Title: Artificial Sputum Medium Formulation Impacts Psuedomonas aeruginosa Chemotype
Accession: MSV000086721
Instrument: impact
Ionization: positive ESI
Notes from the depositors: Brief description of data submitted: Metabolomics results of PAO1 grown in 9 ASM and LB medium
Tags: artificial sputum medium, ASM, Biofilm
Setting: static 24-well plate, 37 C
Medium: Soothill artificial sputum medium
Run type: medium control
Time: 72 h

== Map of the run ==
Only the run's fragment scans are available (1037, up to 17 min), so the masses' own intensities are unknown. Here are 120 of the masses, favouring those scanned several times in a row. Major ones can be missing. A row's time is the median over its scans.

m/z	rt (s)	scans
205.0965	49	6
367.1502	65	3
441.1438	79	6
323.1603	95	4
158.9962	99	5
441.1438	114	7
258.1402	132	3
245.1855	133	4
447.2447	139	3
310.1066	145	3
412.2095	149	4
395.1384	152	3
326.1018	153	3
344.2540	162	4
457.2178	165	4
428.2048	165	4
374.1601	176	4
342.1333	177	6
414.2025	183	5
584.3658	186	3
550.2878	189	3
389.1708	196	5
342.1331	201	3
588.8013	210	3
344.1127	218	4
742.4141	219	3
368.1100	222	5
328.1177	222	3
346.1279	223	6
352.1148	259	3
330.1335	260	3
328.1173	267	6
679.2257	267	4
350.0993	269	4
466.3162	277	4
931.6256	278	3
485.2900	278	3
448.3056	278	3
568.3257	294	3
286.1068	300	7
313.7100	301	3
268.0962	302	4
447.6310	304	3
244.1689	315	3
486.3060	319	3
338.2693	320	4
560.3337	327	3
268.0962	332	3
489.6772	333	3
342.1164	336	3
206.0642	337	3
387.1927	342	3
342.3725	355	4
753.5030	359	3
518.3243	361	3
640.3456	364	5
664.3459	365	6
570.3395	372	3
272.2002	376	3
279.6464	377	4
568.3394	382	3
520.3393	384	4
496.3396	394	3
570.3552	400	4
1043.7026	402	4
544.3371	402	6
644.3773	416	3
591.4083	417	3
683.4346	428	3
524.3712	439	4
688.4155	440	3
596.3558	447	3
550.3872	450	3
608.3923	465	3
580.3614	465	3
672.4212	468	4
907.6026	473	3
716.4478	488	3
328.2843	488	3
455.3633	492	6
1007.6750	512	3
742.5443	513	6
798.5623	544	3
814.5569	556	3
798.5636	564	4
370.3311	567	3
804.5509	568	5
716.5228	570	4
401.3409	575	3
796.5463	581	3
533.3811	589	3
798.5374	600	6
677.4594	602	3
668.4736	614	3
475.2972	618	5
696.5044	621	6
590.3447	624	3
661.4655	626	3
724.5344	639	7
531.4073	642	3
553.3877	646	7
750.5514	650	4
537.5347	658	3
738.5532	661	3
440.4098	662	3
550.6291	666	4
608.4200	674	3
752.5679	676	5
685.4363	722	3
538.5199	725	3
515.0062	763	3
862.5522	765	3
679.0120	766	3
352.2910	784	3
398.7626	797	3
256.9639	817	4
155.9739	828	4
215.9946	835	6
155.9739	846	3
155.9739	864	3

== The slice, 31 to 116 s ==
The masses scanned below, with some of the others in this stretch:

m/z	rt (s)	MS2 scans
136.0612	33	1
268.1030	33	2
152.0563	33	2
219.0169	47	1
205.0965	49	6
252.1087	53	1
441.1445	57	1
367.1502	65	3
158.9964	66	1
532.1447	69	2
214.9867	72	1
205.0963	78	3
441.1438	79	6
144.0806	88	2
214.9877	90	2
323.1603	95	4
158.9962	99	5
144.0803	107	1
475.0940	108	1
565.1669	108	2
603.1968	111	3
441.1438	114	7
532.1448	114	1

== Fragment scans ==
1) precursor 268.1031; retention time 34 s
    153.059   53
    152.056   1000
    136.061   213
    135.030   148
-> Tentatively 2'-Deoxyguanosine, N=c1nc(O)c2ncn(C3CC(O)C(CO)O3)c2[nH]1 (C10H13N5O4, [M+H]+). (p = 0.58). Likely class: Purine nucleosides.
Structure candidates for C10H13N5O4 [M+H]+, most likely first: 2'-Deoxyguanosine, N=c1nc(O)c2ncn(C3CC(O)C(CO)O3)c2[nH]1 58% | something else 42%

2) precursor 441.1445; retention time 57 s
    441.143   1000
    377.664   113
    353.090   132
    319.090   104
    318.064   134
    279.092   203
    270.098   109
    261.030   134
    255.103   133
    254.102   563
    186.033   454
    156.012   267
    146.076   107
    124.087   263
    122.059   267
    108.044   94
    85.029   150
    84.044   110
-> Likely Cc1cc(C)nc(NS(=O)(=O)c2ccc(NC3OC(CO)C(O)C(O)C3O)cc2)n1 (C18H24N4O7S, [M+H]+). (p = 0.70).
Structure candidates for C18H24N4O7S [M+H]+, most likely first: Cc1cc(C)nc(NS(=O)(=O)c2ccc(NC3OC(CO)C(O)C(O)C3O)cc2)n1 70% | something else 30%

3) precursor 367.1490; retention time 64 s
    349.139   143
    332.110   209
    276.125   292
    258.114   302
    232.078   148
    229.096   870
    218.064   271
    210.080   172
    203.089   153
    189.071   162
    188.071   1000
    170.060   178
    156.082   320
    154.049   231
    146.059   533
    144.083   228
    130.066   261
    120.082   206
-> [M+H]+ of C17H22N2O7; a weak lead is 1-beta-D-Glucopyranosyl-L-tryptophan, NC(Cc1cn(C2OC(CO)C(O)C(O)C2O)c2ccccc12)C(=O)O or something close to it.

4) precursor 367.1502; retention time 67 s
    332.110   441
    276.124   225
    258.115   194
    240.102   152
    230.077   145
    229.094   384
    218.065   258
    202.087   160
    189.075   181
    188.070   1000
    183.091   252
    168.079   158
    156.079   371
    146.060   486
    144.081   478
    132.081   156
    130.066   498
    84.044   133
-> Tentatively 1-beta-D-Glucopyranosyl-L-tryptophan, NC(Cc1cn(C2OC(CO)C(O)C(O)C2O)c2ccccc12)C(=O)O (C17H22N2O7, [M+H]+). (p = 0.67). Likely class: Nucleoside and nucleotide analogues.
Structure candidates for C17H22N2O7 [M+H]+, most likely first: 1-beta-D-Glucopyranosyl-L-tryptophan, NC(Cc1cn(C2OC(CO)C(O)C(O)C2O)c2ccccc12)C(=O)O 67% | Tryptophan 2-C-mannoside, NC(Cc1c(C2OC(CO)C(O)C(O)C2O)[nH]c2ccccc12)C(=O)O 9% | something else 24%

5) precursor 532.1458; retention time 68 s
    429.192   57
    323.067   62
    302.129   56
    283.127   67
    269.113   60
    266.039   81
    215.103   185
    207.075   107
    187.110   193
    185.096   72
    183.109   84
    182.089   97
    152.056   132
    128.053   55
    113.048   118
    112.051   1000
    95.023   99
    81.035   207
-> Tentative composition C19H27N5O11P+. A better scan would help confirm this. (p = 0.62).
Structure candidates for C19H26N5O11P [M+H]+, most likely first: Cc1cn(C2CC(O)C(COP(=O)(O)OC3CC(n4ccc(N)nc4=O)OC3CO)O2)c(=O)[nH]c1=O 17% | Cc1cn(C2CC(OP(=O)(O)OCC3OC(n4ccc(N)nc4=O)CC3O)C(CO)O2)c(=O)[nH]c1=O 16% | something else 67%

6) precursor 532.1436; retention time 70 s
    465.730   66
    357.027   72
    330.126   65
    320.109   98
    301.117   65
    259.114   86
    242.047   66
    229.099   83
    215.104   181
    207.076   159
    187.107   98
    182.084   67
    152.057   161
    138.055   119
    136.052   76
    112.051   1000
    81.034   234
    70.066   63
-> Tentative composition C19H27N5O11P+. (p = 0.66)

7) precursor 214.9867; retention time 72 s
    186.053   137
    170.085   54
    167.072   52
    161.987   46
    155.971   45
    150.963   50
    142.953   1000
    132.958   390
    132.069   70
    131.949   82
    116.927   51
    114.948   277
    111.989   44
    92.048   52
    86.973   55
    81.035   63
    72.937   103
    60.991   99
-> Likely inorganic or metal-containing ion. (p = 0.80)

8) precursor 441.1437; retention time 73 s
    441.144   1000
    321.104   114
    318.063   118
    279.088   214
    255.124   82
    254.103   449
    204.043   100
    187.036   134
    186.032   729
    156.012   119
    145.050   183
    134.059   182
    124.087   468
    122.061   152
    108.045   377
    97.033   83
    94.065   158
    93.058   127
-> Likely Cc1cc(C)nc(NS(=O)(=O)c2ccc(NC3OC(CO)C(O)C(O)C3O)cc2)n1 (C18H24N4O7S, [M+H]+). (p = 0.75). Likely class: Benzene and substituted derivatives.
Structure candidates for C18H24N4O7S [M+H]+, most likely first: Cc1cc(C)nc(NS(=O)(=O)c2ccc(NC3OC(CO)C(O)C(O)C3O)cc2)n1 75% | something else 25%

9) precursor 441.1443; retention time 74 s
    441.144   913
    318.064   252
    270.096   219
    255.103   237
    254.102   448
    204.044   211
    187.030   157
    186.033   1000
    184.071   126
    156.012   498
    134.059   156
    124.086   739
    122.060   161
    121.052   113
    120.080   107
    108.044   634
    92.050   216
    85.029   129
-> Likely Cc1cc(C)nc(NS(=O)(=O)c2ccc(NC3OC(CO)C(O)C(O)C3O)cc2)n1 (C18H24N4O7S, [M+H]+). (p = 0.76). Likely class: Benzene and substituted derivatives.
Structure candidates for C18H24N4O7S [M+H]+, most likely first: Cc1cc(C)nc(NS(=O)(=O)c2ccc(NC3OC(CO)C(O)C(O)C3O)cc2)n1 76% | something else 24%

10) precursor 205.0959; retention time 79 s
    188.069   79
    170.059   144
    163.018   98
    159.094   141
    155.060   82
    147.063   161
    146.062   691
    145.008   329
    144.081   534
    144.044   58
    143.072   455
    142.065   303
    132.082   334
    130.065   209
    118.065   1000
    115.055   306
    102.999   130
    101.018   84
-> Tentatively Tryptophan, NC(Cc1c[nH]c2ccccc12)C(=O)O (C11H12N2O2, [M+H]+). (p = 0.70). Likely class: Indoles and derivatives.
Structure candidates for C11H12N2O2 [M+H]+, most likely first: Tryptophan, NC(Cc1c[nH]c2ccccc12)C(=O)O 70% | something else 30%

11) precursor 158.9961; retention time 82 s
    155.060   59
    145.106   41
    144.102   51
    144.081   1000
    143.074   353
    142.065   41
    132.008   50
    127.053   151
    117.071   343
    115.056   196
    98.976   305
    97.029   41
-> Losses from the precursor: C2H4O2 to 98.976.

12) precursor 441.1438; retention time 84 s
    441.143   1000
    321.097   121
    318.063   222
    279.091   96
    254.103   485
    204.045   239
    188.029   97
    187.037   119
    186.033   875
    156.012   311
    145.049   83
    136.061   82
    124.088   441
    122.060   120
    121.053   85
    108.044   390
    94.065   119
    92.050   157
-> Likely Cc1cc(C)nc(NS(=O)(=O)c2ccc(NC3OC(CO)C(O)C(O)C3O)cc2)n1 (C18H24N4O7S, [M+H]+). (p = 0.77). Likely class: Benzene and substituted derivatives.
Structure candidates for C18H24N4O7S [M+H]+, most likely first: Cc1cc(C)nc(NS(=O)(=O)c2ccc(NC3OC(CO)C(O)C(O)C3O)cc2)n1 77% | something else 23%

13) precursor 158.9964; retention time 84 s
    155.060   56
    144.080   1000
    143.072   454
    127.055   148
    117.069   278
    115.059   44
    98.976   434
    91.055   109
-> Losses from the precursor: C2H4O2 to 98.976.

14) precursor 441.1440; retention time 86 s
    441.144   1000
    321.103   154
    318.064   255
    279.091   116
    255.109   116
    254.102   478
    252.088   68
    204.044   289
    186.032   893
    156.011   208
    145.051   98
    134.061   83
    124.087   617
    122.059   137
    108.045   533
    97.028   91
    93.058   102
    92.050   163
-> Likely Cc1cc(C)nc(NS(=O)(=O)c2ccc(NC3OC(CO)C(O)C(O)C3O)cc2)n1 (C18H24N4O7S, [M+H]+). (p = 0.76). Likely class: Benzene and substituted derivatives.
Structure candidates for C18H24N4O7S [M+H]+, most likely first: Cc1cc(C)nc(NS(=O)(=O)c2ccc(NC3OC(CO)C(O)C(O)C3O)cc2)n1 76% | something else 24%

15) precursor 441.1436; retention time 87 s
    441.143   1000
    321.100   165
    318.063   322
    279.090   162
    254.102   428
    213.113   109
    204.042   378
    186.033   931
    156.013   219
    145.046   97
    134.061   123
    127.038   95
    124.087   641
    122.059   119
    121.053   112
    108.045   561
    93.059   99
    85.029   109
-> Likely Cc1cc(C)nc(NS(=O)(=O)c2ccc(NC3OC(CO)C(O)C(O)C3O)cc2)n1 (C18H24N4O7S, [M+H]+). (p = 0.76). Likely class: Benzene and substituted derivatives.
Structure candidates for C18H24N4O7S [M+H]+, most likely first: Cc1cc(C)nc(NS(=O)(=O)c2ccc(NC3OC(CO)C(O)C(O)C3O)cc2)n1 76% | something else 24%

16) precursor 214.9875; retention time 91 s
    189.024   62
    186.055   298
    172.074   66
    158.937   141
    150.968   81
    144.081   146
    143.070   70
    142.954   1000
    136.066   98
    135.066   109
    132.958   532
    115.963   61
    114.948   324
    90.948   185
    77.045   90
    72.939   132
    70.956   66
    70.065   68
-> Likely inorganic or metal-containing ion. A better scan would help confirm this. (p = 0.78)

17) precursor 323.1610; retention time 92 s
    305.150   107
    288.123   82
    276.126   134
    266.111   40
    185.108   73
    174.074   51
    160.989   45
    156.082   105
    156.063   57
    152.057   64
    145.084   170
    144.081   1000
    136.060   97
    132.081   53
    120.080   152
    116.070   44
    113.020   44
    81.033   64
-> Losses from the precursor: H2O to 305.150. Small ions: 144.081 C10H10N+, 132.081 C9H10N+, 120.080 C8H10N+.

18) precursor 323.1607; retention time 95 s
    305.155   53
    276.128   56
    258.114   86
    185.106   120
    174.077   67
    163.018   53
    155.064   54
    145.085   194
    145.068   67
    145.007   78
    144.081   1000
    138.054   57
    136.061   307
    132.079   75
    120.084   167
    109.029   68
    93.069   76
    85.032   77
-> Small ions: 144.081 C10H10N+, 109.029 C6H5O2+, 93.069 C7H9+.

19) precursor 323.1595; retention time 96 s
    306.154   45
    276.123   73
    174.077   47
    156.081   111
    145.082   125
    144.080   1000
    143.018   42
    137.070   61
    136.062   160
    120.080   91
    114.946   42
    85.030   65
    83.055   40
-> Small ions: 156.081 C11H10N+, 144.080 C10H10N+, 120.080 C8H10N+.

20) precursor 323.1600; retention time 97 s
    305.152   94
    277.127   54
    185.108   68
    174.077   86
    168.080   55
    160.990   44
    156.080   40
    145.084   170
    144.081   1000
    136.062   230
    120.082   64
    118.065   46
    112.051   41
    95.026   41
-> Small ions: 144.081 C10H10N+, 120.082 C8H10N+.

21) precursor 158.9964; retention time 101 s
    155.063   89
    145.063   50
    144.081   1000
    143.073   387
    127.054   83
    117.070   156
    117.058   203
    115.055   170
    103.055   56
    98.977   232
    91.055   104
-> Losses from the precursor: C2H4O2 to 98.977.

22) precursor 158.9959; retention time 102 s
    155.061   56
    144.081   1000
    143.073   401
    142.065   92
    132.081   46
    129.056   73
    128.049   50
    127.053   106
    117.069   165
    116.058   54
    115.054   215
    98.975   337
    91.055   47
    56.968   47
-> Likely inorganic or metal-containing ion. A better scan would help confirm this. (p = 0.62)

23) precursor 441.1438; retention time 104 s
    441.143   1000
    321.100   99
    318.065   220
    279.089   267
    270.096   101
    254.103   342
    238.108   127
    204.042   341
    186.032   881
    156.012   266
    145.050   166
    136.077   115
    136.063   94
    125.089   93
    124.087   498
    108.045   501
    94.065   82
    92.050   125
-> Likely Cc1cc(C)nc(NS(=O)(=O)c2ccc(NC3OC(CO)C(O)C(O)C3O)cc2)n1 (C18H24N4O7S, [M+H]+). (p = 0.75). Likely class: Benzene and substituted derivatives.
Structure candidates for C18H24N4O7S [M+H]+, most likely first: Cc1cc(C)nc(NS(=O)(=O)c2ccc(NC3OC(CO)C(O)C(O)C3O)cc2)n1 75% | something else 25%

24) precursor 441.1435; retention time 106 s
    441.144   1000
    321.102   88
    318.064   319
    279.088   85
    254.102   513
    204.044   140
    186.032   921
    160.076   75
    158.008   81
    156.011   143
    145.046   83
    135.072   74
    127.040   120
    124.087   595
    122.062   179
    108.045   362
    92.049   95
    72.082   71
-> Likely Cc1cc(C)nc(NS(=O)(=O)c2ccc(NC3OC(CO)C(O)C(O)C3O)cc2)n1 (C18H24N4O7S, [M+H]+). (p = 0.76). Likely class: Benzene and substituted derivatives.
Structure candidates for C18H24N4O7S [M+H]+, most likely first: Cc1cc(C)nc(NS(=O)(=O)c2ccc(NC3OC(CO)C(O)C(O)C3O)cc2)n1 76% | something else 24%

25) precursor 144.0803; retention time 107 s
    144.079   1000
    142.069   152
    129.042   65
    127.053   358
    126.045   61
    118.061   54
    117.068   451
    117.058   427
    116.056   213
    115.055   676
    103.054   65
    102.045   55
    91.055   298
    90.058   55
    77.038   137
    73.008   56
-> Losses from the precursor: NH3 to 127.053. Small ions: 103.054 C8H7+, 77.038 C6H5+.

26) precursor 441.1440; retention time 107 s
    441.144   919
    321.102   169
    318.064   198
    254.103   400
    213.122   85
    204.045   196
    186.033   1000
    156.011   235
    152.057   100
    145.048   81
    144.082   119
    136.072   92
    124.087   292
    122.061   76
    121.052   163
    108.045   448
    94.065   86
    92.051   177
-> Likely Cc1cc(C)nc(NS(=O)(=O)c2ccc(NC3OC(CO)C(O)C(O)C3O)cc2)n1 (C18H24N4O7S, [M+H]+). (p = 0.75). Likely class: Benzene and substituted derivatives.
Structure candidates for C18H24N4O7S [M+H]+, most likely first: Cc1cc(C)nc(NS(=O)(=O)c2ccc(NC3OC(CO)C(O)C(O)C3O)cc2)n1 75% | something else 25%

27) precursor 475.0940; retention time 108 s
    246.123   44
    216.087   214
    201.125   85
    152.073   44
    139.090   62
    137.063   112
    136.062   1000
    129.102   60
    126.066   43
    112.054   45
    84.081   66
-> Small ions: 129.102 C6H13N2O+, 84.081 C5H10N+.

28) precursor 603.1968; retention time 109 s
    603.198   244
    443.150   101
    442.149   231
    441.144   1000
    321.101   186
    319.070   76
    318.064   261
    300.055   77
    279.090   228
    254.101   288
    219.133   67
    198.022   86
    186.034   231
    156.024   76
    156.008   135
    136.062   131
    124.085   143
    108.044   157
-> [M+H]+ of C24H34N4O12S; probably Cc1cc(C)nc(NS(=O)(=O)c2ccc(NC3OC(CO)C(OC4OC(CO)C(O)C(O)C4O)C(O)C3O)cc2)n1 or a near isomer. (p = 0.72) Likely class: Benzene and substituted derivatives. A better scan would help confirm this.

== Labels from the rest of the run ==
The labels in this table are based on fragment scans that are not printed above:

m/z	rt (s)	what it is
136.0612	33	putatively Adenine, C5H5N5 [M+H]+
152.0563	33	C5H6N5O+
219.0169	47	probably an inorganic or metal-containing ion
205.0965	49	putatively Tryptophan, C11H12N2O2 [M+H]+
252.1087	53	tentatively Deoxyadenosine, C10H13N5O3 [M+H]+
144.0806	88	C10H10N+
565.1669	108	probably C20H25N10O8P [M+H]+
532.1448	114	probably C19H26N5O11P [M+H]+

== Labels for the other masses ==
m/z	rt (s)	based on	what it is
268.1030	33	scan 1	tentatively 2'-Deoxyguanosine, C10H13N5O4 [M+H]+
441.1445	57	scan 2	likely Cc1cc(C)nc(NS(=O)(=O)c2ccc(NC3OC(CO)C(O)C(O)C3O)cc2)n1, C18H24N4O7S [M+H]+
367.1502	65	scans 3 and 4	tentatively 1-beta-D-Glucopyranosyl-L-tryptophan or an isomer, C17H22N2O7 [M+H]+
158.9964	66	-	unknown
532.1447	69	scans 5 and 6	tentatively C19H27N5O11P+
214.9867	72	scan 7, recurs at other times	probably an inorganic or metal-containing ion (perhaps background, or a peak's tail)
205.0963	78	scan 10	tentatively Tryptophan, C11H12N2O2 [M+H]+
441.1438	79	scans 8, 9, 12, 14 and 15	likely Cc1cc(C)nc(NS(=O)(=O)c2ccc(NC3OC(CO)C(O)C(O)C3O)cc2)n1, C18H24N4O7S [M+H]+
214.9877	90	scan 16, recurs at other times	probably an inorganic or metal-containing ion (perhaps background, or a peak's tail)
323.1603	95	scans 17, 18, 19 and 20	unknown
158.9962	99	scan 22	probably an inorganic or metal-containing ion
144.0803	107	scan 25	unknown
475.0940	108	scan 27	unknown
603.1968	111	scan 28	likely Cc1cc(C)nc(NS(=O)(=O)c2ccc(NC3OC(CO)C(OC4OC(CO)C(O)C(O)C4O)C(O)C3O)cc2)n1 or an isomer, C24H34N4O12S [M+H]+
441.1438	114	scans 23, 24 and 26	likely Cc1cc(C)nc(NS(=O)(=O)c2ccc(NC3OC(CO)C(O)C(O)C3O)cc2)n1, C18H24N4O7S [M+H]+